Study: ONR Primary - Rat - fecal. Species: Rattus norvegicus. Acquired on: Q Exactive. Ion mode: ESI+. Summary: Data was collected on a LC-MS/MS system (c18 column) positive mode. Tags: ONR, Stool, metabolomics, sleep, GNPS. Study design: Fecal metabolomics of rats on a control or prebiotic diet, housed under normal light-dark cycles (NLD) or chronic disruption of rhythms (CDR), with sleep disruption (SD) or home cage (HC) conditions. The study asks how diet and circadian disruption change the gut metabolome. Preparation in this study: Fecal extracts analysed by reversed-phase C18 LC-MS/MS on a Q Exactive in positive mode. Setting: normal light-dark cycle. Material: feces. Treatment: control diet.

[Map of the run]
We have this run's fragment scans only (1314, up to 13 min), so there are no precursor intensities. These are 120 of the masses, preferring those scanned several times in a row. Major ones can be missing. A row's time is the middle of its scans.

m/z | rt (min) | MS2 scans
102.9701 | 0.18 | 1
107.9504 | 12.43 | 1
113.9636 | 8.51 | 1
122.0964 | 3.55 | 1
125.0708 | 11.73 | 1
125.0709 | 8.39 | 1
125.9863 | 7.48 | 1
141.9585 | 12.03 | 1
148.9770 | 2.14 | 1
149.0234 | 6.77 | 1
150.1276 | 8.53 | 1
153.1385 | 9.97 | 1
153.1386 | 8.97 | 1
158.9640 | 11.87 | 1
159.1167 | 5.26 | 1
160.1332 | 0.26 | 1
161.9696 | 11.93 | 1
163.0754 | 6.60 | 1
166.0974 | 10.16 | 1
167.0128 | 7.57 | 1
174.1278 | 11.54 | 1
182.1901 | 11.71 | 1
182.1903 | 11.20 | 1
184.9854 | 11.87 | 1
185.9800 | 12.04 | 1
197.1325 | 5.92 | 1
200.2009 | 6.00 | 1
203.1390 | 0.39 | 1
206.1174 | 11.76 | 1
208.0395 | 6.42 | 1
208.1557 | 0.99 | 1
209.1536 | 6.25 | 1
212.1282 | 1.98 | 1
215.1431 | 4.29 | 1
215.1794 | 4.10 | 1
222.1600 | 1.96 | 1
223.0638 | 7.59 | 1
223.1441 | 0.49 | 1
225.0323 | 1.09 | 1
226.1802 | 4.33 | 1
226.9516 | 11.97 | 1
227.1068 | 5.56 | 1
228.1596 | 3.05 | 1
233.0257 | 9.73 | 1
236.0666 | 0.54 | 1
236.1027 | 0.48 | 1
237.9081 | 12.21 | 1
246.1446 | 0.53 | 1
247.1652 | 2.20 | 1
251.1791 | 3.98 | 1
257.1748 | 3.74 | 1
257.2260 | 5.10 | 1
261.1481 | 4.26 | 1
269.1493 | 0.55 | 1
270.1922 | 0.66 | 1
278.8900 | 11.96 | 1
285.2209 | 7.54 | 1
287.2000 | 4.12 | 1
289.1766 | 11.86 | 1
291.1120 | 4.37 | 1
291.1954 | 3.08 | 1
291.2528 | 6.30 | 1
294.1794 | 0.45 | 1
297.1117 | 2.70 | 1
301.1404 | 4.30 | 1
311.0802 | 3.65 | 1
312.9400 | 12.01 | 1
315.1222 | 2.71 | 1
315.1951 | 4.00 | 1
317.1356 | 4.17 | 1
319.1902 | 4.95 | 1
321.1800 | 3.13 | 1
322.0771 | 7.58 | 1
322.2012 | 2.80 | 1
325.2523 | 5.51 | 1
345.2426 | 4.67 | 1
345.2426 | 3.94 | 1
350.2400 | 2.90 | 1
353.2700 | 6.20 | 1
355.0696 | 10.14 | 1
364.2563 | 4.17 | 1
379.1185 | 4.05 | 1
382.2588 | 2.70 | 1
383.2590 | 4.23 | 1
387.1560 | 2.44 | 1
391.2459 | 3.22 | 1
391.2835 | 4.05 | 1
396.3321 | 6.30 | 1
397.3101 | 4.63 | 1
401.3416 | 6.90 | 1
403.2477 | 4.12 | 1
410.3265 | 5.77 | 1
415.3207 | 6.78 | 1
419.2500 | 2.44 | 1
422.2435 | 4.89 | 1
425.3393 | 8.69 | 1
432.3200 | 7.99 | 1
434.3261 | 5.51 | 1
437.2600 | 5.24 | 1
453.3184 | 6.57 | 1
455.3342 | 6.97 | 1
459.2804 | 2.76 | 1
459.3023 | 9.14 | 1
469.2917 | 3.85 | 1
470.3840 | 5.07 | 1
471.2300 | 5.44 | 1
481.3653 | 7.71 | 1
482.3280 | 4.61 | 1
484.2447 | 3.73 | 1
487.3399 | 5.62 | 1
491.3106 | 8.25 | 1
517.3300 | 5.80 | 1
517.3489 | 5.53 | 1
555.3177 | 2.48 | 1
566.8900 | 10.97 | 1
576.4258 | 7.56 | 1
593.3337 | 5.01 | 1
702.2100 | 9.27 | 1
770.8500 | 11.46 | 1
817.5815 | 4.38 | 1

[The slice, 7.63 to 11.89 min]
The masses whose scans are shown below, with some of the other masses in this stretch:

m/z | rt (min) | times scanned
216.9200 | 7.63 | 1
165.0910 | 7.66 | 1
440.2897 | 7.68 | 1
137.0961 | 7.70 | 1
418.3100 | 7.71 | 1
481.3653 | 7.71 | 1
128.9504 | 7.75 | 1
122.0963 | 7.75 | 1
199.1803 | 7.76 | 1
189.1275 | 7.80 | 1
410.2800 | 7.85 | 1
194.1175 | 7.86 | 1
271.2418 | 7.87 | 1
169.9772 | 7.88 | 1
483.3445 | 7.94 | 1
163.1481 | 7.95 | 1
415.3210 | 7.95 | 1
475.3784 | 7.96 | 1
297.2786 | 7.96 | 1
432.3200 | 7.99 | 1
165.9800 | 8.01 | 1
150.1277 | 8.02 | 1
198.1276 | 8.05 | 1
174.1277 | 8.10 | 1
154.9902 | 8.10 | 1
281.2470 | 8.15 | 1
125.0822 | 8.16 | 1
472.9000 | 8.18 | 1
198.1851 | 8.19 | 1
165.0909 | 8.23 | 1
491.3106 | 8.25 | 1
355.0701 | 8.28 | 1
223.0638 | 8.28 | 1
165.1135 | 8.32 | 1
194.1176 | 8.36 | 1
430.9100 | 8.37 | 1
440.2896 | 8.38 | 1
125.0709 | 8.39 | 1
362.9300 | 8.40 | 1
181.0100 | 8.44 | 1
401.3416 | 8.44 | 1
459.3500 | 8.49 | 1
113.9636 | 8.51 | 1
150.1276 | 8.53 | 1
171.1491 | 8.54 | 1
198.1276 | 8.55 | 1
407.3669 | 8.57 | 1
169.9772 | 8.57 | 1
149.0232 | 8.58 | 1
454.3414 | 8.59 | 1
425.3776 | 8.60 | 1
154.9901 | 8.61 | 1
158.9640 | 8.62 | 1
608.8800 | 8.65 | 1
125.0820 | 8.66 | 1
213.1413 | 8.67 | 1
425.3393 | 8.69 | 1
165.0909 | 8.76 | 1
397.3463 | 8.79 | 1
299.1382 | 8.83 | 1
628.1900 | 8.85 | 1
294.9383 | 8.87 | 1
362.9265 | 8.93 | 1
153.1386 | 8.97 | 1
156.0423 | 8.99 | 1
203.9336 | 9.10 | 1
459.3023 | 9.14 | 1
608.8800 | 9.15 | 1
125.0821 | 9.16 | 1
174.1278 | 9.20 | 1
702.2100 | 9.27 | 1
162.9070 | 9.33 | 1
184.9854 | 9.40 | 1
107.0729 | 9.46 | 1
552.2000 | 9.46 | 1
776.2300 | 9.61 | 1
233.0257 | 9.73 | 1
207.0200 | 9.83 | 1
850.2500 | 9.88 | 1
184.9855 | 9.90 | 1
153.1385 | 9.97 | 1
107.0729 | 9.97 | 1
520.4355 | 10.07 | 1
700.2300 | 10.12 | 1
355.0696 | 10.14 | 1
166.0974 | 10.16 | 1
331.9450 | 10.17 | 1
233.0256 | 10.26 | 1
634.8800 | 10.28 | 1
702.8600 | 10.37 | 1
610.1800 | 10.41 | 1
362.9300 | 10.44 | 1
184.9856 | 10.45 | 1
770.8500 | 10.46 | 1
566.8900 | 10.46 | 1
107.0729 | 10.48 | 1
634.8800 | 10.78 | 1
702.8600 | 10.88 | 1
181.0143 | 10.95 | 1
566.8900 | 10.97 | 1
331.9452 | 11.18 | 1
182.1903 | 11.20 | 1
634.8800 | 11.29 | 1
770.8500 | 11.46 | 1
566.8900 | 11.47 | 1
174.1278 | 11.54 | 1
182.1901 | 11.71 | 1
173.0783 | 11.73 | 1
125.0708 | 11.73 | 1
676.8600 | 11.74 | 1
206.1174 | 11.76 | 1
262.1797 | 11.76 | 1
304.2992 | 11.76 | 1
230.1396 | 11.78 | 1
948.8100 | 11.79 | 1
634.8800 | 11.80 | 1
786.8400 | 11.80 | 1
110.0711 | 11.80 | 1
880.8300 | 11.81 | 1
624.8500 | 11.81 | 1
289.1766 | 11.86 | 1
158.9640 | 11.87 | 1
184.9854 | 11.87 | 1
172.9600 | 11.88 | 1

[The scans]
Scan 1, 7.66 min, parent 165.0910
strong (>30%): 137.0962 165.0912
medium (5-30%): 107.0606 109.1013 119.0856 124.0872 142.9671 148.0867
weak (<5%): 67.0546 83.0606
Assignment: Likely formula C10H12O2 ([M+H]+, ion C10H13O2+). (p = 0.72).
Possible structures for C10H12O2 [M+H]+ (probability): Duroquinone, CC1=C(C)C(=O)C(C)=C(C)C1=O 0.62; CC1=C2CCC(C)C=C2OC1=O 0.04; not listed 0.34
Peak formulas, by exact mass: 67.0546 C5H7+; 109.1013 C8H13+; 119.0856 C9H11+; 137.0962 C9H13O+; 165.0912 C10H13O2+ (precursor)

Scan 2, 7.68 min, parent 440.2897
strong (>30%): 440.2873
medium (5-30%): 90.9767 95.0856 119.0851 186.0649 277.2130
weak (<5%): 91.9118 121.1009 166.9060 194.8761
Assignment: Small ions: 121.1009 C9H13+, 119.0851 C9H11+, 95.0856 C7H11+.

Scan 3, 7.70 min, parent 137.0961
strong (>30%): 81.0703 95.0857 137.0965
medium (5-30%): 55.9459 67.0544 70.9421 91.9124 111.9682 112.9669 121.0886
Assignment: Composition C9H13O+; not identified further. Possibly formed in the source.

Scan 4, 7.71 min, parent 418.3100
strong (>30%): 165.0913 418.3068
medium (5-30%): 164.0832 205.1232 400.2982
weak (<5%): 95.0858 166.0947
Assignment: Candidate ion formulas, none certain: C21H44N3O3S+ 0.08.

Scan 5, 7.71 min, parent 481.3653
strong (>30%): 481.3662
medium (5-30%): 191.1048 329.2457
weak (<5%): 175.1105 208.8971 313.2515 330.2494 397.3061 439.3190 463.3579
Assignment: Ion formula probably C30H50NaO3+. (p = 0.71).
Peak formulas, by exact mass: 175.1105 C10H16NaO+; 191.1048 C10H16NaO2+; 313.2515 C20H34NaO+; 329.2457 C20H34NaO2+; 439.3190 C27H44NaO3+; 481.3662 C30H50NaO3+ (precursor)

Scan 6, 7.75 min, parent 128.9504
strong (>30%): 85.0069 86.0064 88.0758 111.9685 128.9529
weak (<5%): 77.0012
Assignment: Ion formula probably C2H3Cl2O2+. Much of the strong signal is not assigned to this ion.

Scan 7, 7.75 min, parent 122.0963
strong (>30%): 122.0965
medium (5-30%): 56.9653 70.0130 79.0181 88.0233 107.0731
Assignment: Composition C8H12N+; not identified further. This scan alone may not settle the call.

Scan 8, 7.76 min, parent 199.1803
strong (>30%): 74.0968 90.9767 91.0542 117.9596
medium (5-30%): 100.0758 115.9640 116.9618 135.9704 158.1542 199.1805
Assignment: Ion formula probably C11H23N2O+. (p = 0.61). Class: Organic carbonic acids and derivatives.
Possible structures for C11H22N2O [M+H]+ (probability): 3-cyclohexyl-1,1-diethylurea, CCN(CC)C(=O)NC1CCCCC1 0.49; not listed 0.51
Peak formulas, by exact mass: 74.0968 C4H12N+; 91.0542 C7H7+; 100.0758 C5H10NO+; 158.1542 C9H20NO+; 199.1805 C11H23N2O+ (precursor)

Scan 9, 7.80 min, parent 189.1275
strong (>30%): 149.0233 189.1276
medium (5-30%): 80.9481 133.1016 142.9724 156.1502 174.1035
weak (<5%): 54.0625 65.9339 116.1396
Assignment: Composition C13H17O+; not identified further. This scan alone may not settle the call.

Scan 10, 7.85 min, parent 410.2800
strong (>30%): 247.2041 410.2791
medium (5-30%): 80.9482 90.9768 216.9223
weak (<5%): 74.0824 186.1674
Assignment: Ion formula probably C25H36N3O2+. This scan alone may not settle the call. (p = 0.73).
Peak formulas, by exact mass: 247.2041 C15H25N3+•; 410.2791 C25H36N3O2+ (precursor)

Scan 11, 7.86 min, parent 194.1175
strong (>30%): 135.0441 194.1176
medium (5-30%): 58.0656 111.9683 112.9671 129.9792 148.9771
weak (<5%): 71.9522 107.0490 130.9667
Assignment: Likely formula C11H16NO2 ([M]+, ion C11H16NO2+). (p = 0.75).
Possible structures for C11H16NO2 [M]+ (probability): (4-carboxyphenyl)methyl-trimethylazanium, C[N+](C)(C)Cc1ccc(C(=O)O)cc1 0.53; not listed 0.47
Peak formulas, by exact mass: 58.0656 C3H8N+; 107.0490 C7H7O+; 135.0441 C8H7O2+; 194.1176 C11H16NO2+ (precursor)

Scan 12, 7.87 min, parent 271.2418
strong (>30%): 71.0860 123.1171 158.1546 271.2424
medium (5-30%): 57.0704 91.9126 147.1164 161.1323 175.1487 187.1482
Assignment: Composition C20H31+; not identified further. (p = 0.95).
Possible structures for C20H30 [M+H]+ (probability): Abietatriene, CC(C)c1ccc2c(c1)CCC1C(C)(C)CCCC21C 0.13; not listed 0.87
Peak formulas, by exact mass: 57.0704 C4H9+; 71.0860 C5H11+; 123.1171 C9H15+; 147.1164 C11H15+; 161.1323 C12H17+; 175.1487 C13H19+; 187.1482 C14H19+; 271.2424 C20H31+ (precursor)

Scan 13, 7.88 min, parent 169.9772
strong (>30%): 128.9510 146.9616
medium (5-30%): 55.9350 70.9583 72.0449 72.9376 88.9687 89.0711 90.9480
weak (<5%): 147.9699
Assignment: Likely inorganic or metal-containing ion. (p = 0.80)

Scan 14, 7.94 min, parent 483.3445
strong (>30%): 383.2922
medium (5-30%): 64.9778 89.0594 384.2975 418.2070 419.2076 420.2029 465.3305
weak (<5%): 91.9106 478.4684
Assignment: Candidate ion formulas, none certain: C26H47N2O6+ 0.23. Small ions: 89.0594 C4H9O2+.

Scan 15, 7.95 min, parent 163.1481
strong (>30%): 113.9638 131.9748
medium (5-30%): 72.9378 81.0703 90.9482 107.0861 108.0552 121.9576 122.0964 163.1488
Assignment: Composition C12H19+; not identified further. This scan alone may not settle the call. Much of the strong signal is not assigned to this ion.

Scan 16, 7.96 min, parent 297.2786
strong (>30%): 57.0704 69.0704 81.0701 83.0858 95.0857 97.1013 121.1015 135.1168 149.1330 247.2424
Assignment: Tentatively the lipid FA 18:1 methyl ester (C19H36O2, [M+H]+). (p = 0.65).
Peak formulas, by exact mass: 57.0704 C4H9+; 69.0704 C5H9+; 81.0701 C6H9+; 83.0858 C6H11+; 95.0857 C7H11+; 97.1013 C7H13+; 121.1015 C9H13+; 135.1168 C10H15+; 149.1330 C11H17+; 247.2424 C18H31+

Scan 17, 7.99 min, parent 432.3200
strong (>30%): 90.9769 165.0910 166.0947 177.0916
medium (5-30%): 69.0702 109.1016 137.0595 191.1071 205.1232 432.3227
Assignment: Small ions: 109.1016 C8H13+, 69.0702 C5H9+.

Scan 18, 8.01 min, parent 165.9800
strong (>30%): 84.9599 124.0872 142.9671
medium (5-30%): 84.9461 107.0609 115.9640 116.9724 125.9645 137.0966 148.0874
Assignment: Likely inorganic or metal-containing ion. This scan alone may not settle the call. (p = 0.78)

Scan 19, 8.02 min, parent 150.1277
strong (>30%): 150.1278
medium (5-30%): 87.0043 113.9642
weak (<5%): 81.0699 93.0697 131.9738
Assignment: Ion formula probably C10H16N+.

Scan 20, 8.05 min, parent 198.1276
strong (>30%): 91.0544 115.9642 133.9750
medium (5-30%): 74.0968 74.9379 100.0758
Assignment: Composition C14H16N+; not identified further. Much of the strong signal is not assigned to this ion.

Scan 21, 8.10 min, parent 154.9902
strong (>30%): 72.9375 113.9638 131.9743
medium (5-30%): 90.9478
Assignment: Likely inorganic or metal-containing ion. (p = 0.80)

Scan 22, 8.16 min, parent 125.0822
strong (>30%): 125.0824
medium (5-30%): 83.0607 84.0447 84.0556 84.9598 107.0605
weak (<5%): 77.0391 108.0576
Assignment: Ion formula probably C5H9N4+.

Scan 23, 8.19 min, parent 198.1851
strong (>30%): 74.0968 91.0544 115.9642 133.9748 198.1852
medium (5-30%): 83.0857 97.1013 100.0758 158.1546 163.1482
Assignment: Composition C12H24NO+; not identified further. (p = 0.99).
Peak formulas, by exact mass: 74.0968 C4H12N+; 83.0857 C6H11+; 91.0544 C7H7+; 97.1013 C7H13+; 100.0758 C5H10NO+; 158.1546 C9H20NO+; 163.1482 C12H19+; 198.1852 C12H24NO+ (precursor)

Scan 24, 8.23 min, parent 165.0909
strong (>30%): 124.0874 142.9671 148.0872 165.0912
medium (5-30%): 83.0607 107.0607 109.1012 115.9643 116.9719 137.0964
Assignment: Composition C10H13O2+; not identified further.

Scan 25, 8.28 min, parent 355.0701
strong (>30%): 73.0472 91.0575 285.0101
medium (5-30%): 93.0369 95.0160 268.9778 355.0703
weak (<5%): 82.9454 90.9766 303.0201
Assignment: Likely siloxane background ion. (p = 0.95)

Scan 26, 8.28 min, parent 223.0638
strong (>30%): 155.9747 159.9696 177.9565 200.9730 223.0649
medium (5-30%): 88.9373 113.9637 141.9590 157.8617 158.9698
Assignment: Likely inorganic or metal-containing ion. This scan alone may not settle the call. (p = 0.78)

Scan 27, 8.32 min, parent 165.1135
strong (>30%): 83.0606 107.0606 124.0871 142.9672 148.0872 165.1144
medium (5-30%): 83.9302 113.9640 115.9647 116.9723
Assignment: Ion formula probably C8H13N4+. (p = 0.80).
Peak formulas, by exact mass: 83.0606 C4H7N2+; 107.0606 C6H7N2+; 124.0871 C6H10N3+; 148.0872 C8H10N3+; 165.1144 C8H13N4+ (precursor)

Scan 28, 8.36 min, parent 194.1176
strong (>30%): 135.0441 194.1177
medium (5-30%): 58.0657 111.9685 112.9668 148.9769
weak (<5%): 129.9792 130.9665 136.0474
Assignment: Likely formula C11H16NO2 ([M]+, ion C11H16NO2+). (p = 0.74).
Possible structures for C11H16NO2 [M]+ (probability): (4-carboxyphenyl)methyl-trimethylazanium, C[N+](C)(C)Cc1ccc(C(=O)O)cc1 0.53; not listed 0.47
Peak formulas, by exact mass: 58.0657 C3H8N+; 135.0441 C8H7O2+; 194.1177 C11H16NO2+ (precursor)

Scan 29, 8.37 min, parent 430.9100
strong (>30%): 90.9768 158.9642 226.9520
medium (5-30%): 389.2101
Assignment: Likely salt cluster ion. (p = 0.80)

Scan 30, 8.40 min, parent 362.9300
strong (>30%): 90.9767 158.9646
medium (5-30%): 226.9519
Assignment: Likely salt cluster ion. (p = 0.97)

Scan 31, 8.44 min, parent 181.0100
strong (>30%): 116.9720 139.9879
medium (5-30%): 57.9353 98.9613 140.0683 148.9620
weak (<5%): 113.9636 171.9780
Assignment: Likely inorganic or metal-containing ion. (p = 0.80)

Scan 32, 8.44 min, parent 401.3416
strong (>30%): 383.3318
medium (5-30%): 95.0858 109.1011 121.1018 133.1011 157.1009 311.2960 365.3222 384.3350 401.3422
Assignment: [M+H]+ of C27H44O2; a weak lead is 7-Oxocholesterol, CC(C)CCCC(C)C1CCC2C3C(=O)C=C4CC(O)CCC4(C)C3CCC12C or something close to it. (p = 0.54). Class: Steroids and steroid derivatives.
Possible structures for C27H44O2 [M+H]+ (probability): 7-Oxocholesterol, CC(C)CCCC(C)C1CCC2C3C(=O)C=C4CC(O)CCC4(C)C3CCC12C 0.16; alfacalcidol, C=C1C(=CC=C2CCCC3(C)C2CCC3C(C)CCCC(C)C)CC(O)CC1O 0.12; cholesta-5,7-dien-3beta,25-diol, CC(CCCC(C)(C)O)C1CCC2C3=CC=C4CC(O)CCC4(C)C3CCC21C 0.06; C=C1CCC(O)CC1=CC=C1CC(O)CC2(C)C1CCC2C(C)CCCC(C)C 0.04; cholesta-5,7-dien-3beta,4beta-diol, CC(C)CCCC(C)C1CCC2C3=CC=C4C(O)C(O)CCC4(C)C3CCC21C 0.04; not listed 0.58
Peak formulas, by exact mass: 95.0858 C7H11+; 109.1011 C8H13+; 121.1018 C9H13+; 133.1011 C10H13+; 157.1009 C12H13+; 311.2960 C20H39O2+; 365.3222 C27H41+; 383.3318 C27H43O+; 401.3422 C27H45O2+ (precursor)

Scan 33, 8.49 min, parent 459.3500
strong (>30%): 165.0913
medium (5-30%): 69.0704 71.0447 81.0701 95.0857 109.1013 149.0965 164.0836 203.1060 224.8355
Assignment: Candidate ion formulas, none certain: C26H51O4S+ 0.22. Small ions: 149.0965 C10H13O+, 109.1013 C8H13+, 95.0857 C7H11+, 81.0701 C6H9+, 69.0704 C5H9+.

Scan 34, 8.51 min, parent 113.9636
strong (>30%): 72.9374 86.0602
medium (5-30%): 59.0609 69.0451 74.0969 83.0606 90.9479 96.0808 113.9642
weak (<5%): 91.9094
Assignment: Likely iron adduct ion: FeC2H4NO+. (p = 0.97)

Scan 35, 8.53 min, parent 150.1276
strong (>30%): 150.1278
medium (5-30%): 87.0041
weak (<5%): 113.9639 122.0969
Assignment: Ion formula probably C10H16N+.

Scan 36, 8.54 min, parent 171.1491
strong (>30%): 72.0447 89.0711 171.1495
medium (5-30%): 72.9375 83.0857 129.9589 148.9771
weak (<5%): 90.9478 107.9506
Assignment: Tentatively 3-Cyclohexyl-1,1-dimethylurea, CN(C)C(=O)NC1CCCCC1 (C9H18N2O, [M+H]+). (p = 0.58).
Possible structures for C9H18N2O [M+H]+ (probability): 3-Cyclohexyl-1,1-dimethylurea, CN(C)C(=O)NC1CCCCC1 0.58; not listed 0.42
Peak formulas, by exact mass: 72.0447 C3H6NO+; 83.0857 C6H11+; 89.0711 C3H9N2O+; 171.1495 C9H19N2O+ (precursor)

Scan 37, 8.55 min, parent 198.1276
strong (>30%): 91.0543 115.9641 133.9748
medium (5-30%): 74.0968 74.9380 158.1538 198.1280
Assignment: Composition C14H16N+; not identified further. Much of the strong signal is not assigned to this ion.

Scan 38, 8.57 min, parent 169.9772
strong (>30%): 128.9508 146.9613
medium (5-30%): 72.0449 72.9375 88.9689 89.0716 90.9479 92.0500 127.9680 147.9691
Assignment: Likely inorganic or metal-containing ion. (p = 0.80)

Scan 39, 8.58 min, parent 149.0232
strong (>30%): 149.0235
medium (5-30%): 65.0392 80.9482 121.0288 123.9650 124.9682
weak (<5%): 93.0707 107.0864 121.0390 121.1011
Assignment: Composition C8H5O3+; not identified further.

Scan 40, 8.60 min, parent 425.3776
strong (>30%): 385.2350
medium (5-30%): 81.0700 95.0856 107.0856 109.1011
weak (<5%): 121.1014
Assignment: Ion formula probably C30H49O+. This ion alone may not settle the call. Much of the strong signal is not assigned to this ion.

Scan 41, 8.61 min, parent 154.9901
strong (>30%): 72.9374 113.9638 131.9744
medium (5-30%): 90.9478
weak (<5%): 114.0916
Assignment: Likely inorganic or metal-containing ion. (p = 0.80)

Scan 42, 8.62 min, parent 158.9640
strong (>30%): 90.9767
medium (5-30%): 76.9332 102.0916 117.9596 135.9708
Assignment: Likely salt cluster ion. (p = 0.80)

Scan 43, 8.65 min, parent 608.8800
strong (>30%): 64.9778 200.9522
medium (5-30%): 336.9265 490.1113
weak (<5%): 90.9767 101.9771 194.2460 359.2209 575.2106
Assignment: Likely inorganic or metal-containing ion. (p = 0.80)

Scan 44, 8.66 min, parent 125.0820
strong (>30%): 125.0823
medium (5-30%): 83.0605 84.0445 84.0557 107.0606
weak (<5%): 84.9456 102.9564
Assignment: Ion formula probably C5H9N4+.

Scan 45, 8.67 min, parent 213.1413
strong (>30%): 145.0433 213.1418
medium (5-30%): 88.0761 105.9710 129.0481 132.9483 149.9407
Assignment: Likely inorganic or metal-containing ion. This scan alone may not settle the call. (p = 0.78)

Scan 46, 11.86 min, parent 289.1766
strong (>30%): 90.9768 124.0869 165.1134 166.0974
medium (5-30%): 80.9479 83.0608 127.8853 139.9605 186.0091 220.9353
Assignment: Small ions: 166.0974 C8H12N3O+, 124.0869 C6H10N3+, 83.0608 C4H7N2+.

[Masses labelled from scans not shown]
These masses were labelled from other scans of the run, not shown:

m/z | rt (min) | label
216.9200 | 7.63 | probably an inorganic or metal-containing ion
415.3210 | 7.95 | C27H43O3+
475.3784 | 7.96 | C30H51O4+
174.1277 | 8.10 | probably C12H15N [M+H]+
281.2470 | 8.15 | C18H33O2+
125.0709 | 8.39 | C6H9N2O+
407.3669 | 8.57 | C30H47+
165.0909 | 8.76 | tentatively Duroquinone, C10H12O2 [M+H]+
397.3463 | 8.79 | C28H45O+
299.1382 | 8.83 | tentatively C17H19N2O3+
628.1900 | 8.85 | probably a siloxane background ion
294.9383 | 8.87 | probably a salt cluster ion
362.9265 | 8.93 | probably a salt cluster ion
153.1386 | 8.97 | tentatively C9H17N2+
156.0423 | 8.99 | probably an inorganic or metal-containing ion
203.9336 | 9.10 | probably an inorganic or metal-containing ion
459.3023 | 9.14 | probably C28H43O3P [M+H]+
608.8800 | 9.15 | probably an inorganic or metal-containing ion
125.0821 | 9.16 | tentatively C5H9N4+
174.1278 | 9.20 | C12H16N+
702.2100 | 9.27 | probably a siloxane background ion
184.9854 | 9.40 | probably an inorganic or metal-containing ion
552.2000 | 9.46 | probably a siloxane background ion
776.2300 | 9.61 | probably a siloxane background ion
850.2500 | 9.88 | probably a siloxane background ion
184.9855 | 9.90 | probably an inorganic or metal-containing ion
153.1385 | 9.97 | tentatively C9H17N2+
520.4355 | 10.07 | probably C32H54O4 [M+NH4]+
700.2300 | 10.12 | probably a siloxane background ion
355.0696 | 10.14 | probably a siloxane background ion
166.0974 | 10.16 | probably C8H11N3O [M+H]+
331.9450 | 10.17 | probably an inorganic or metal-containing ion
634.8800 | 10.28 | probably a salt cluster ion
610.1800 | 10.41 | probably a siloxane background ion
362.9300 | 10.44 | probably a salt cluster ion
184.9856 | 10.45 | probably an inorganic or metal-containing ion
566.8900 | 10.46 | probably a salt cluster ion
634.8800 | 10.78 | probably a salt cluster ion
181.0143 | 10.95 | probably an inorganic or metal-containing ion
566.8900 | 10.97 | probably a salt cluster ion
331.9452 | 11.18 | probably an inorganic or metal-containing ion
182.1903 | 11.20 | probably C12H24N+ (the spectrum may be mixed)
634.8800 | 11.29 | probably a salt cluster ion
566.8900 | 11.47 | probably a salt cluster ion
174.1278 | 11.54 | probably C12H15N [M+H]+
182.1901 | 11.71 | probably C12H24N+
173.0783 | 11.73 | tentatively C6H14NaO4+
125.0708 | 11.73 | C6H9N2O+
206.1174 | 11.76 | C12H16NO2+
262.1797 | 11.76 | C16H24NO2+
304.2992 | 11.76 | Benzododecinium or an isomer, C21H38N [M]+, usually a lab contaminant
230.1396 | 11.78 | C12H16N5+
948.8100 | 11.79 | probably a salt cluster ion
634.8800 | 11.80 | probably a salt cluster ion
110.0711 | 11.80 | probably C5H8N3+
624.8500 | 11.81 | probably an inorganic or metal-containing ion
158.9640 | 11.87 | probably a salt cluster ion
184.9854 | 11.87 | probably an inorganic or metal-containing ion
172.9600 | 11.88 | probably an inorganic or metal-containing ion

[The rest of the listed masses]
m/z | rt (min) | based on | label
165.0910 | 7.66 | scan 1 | probably C10H12O2 [M+H]+
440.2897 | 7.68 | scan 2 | unlabelled
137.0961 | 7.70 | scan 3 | probably C9H13O+
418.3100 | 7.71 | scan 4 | unlabelled
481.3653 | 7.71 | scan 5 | tentatively C30H50NaO3+
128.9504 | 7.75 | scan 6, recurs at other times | tentatively C2H3Cl2O2+ (the spectrum may be mixed) (perhaps background, or a peak's tail)
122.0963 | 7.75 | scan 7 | probably C8H12N+
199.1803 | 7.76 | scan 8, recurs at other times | tentatively C11H23N2O+ (perhaps background, or a peak's tail)
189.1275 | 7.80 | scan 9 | probably C13H17O+
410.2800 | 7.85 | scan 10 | tentatively C25H36N3O2+
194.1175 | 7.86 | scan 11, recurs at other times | probably C11H16NO2 [M]+ (perhaps background, or a peak's tail)
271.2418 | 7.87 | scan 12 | C20H31+
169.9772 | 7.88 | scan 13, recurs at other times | probably an inorganic or metal-containing ion (perhaps background, or a peak's tail)
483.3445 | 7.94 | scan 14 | unlabelled
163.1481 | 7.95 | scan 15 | probably C12H19+ (the spectrum may be mixed)
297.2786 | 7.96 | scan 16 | tentatively FA 18:1 methyl ester, C19H36O2 [M+H]+
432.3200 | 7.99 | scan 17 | unlabelled
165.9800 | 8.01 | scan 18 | probably an inorganic or metal-containing ion
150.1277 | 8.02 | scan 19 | tentatively C10H16N+
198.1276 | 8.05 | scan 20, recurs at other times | probably C14H16N+ (the spectrum may be mixed) (perhaps background, or a peak's tail)
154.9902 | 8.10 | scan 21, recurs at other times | probably an inorganic or metal-containing ion (perhaps background, or a peak's tail)
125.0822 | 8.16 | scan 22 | tentatively C5H9N4+
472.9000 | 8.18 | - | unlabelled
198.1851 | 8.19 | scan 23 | C12H24NO+
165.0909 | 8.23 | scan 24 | probably C10H13O2+
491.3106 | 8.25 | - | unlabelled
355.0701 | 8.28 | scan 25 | probably a siloxane background ion
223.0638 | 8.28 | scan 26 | probably an inorganic or metal-containing ion
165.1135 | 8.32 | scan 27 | tentatively C8H13N4+
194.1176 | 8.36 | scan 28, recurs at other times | probably C11H16NO2 [M]+ (perhaps background, or a peak's tail)
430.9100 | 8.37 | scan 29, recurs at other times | probably a salt cluster ion (perhaps background, or a peak's tail)
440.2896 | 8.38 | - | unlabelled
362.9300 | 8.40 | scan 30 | probably a salt cluster ion
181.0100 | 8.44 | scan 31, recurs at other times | probably an inorganic or metal-containing ion (perhaps background, or a peak's tail)
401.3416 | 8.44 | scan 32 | tentatively 7-Oxocholesterol or an isomer, C27H44O2 [M+H]+
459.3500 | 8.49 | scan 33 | unlabelled
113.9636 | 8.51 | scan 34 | probably an iron adduct ion
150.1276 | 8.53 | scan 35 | tentatively C10H16N+
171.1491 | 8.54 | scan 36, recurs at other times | tentatively 3-Cyclohexyl-1,1-dimethylurea, C9H18N2O [M+H]+ (perhaps background, or a peak's tail)
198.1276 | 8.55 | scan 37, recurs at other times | probably C14H16N+ (the spectrum may be mixed) (perhaps background, or a peak's tail)
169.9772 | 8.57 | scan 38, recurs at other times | probably an inorganic or metal-containing ion (perhaps background, or a peak's tail)
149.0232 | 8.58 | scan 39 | probably C8H5O3+
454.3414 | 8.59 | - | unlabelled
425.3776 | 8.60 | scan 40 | tentatively C30H49O+ (the spectrum may be mixed)
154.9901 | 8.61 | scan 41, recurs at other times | probably an inorganic or metal-containing ion (perhaps background, or a peak's tail)
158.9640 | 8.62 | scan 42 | probably a salt cluster ion
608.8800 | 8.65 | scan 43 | probably an inorganic or metal-containing ion
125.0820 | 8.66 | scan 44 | tentatively C5H9N4+
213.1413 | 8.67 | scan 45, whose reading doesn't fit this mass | unlabelled
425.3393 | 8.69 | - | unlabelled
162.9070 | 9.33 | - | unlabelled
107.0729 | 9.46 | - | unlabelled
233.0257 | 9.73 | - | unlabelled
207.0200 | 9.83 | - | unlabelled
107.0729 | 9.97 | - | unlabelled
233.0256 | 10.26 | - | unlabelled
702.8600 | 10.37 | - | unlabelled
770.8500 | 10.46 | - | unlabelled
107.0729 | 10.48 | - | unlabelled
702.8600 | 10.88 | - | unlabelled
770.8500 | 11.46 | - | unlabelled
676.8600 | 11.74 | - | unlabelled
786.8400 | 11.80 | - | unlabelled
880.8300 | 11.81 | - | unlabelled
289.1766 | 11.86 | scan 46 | unlabelled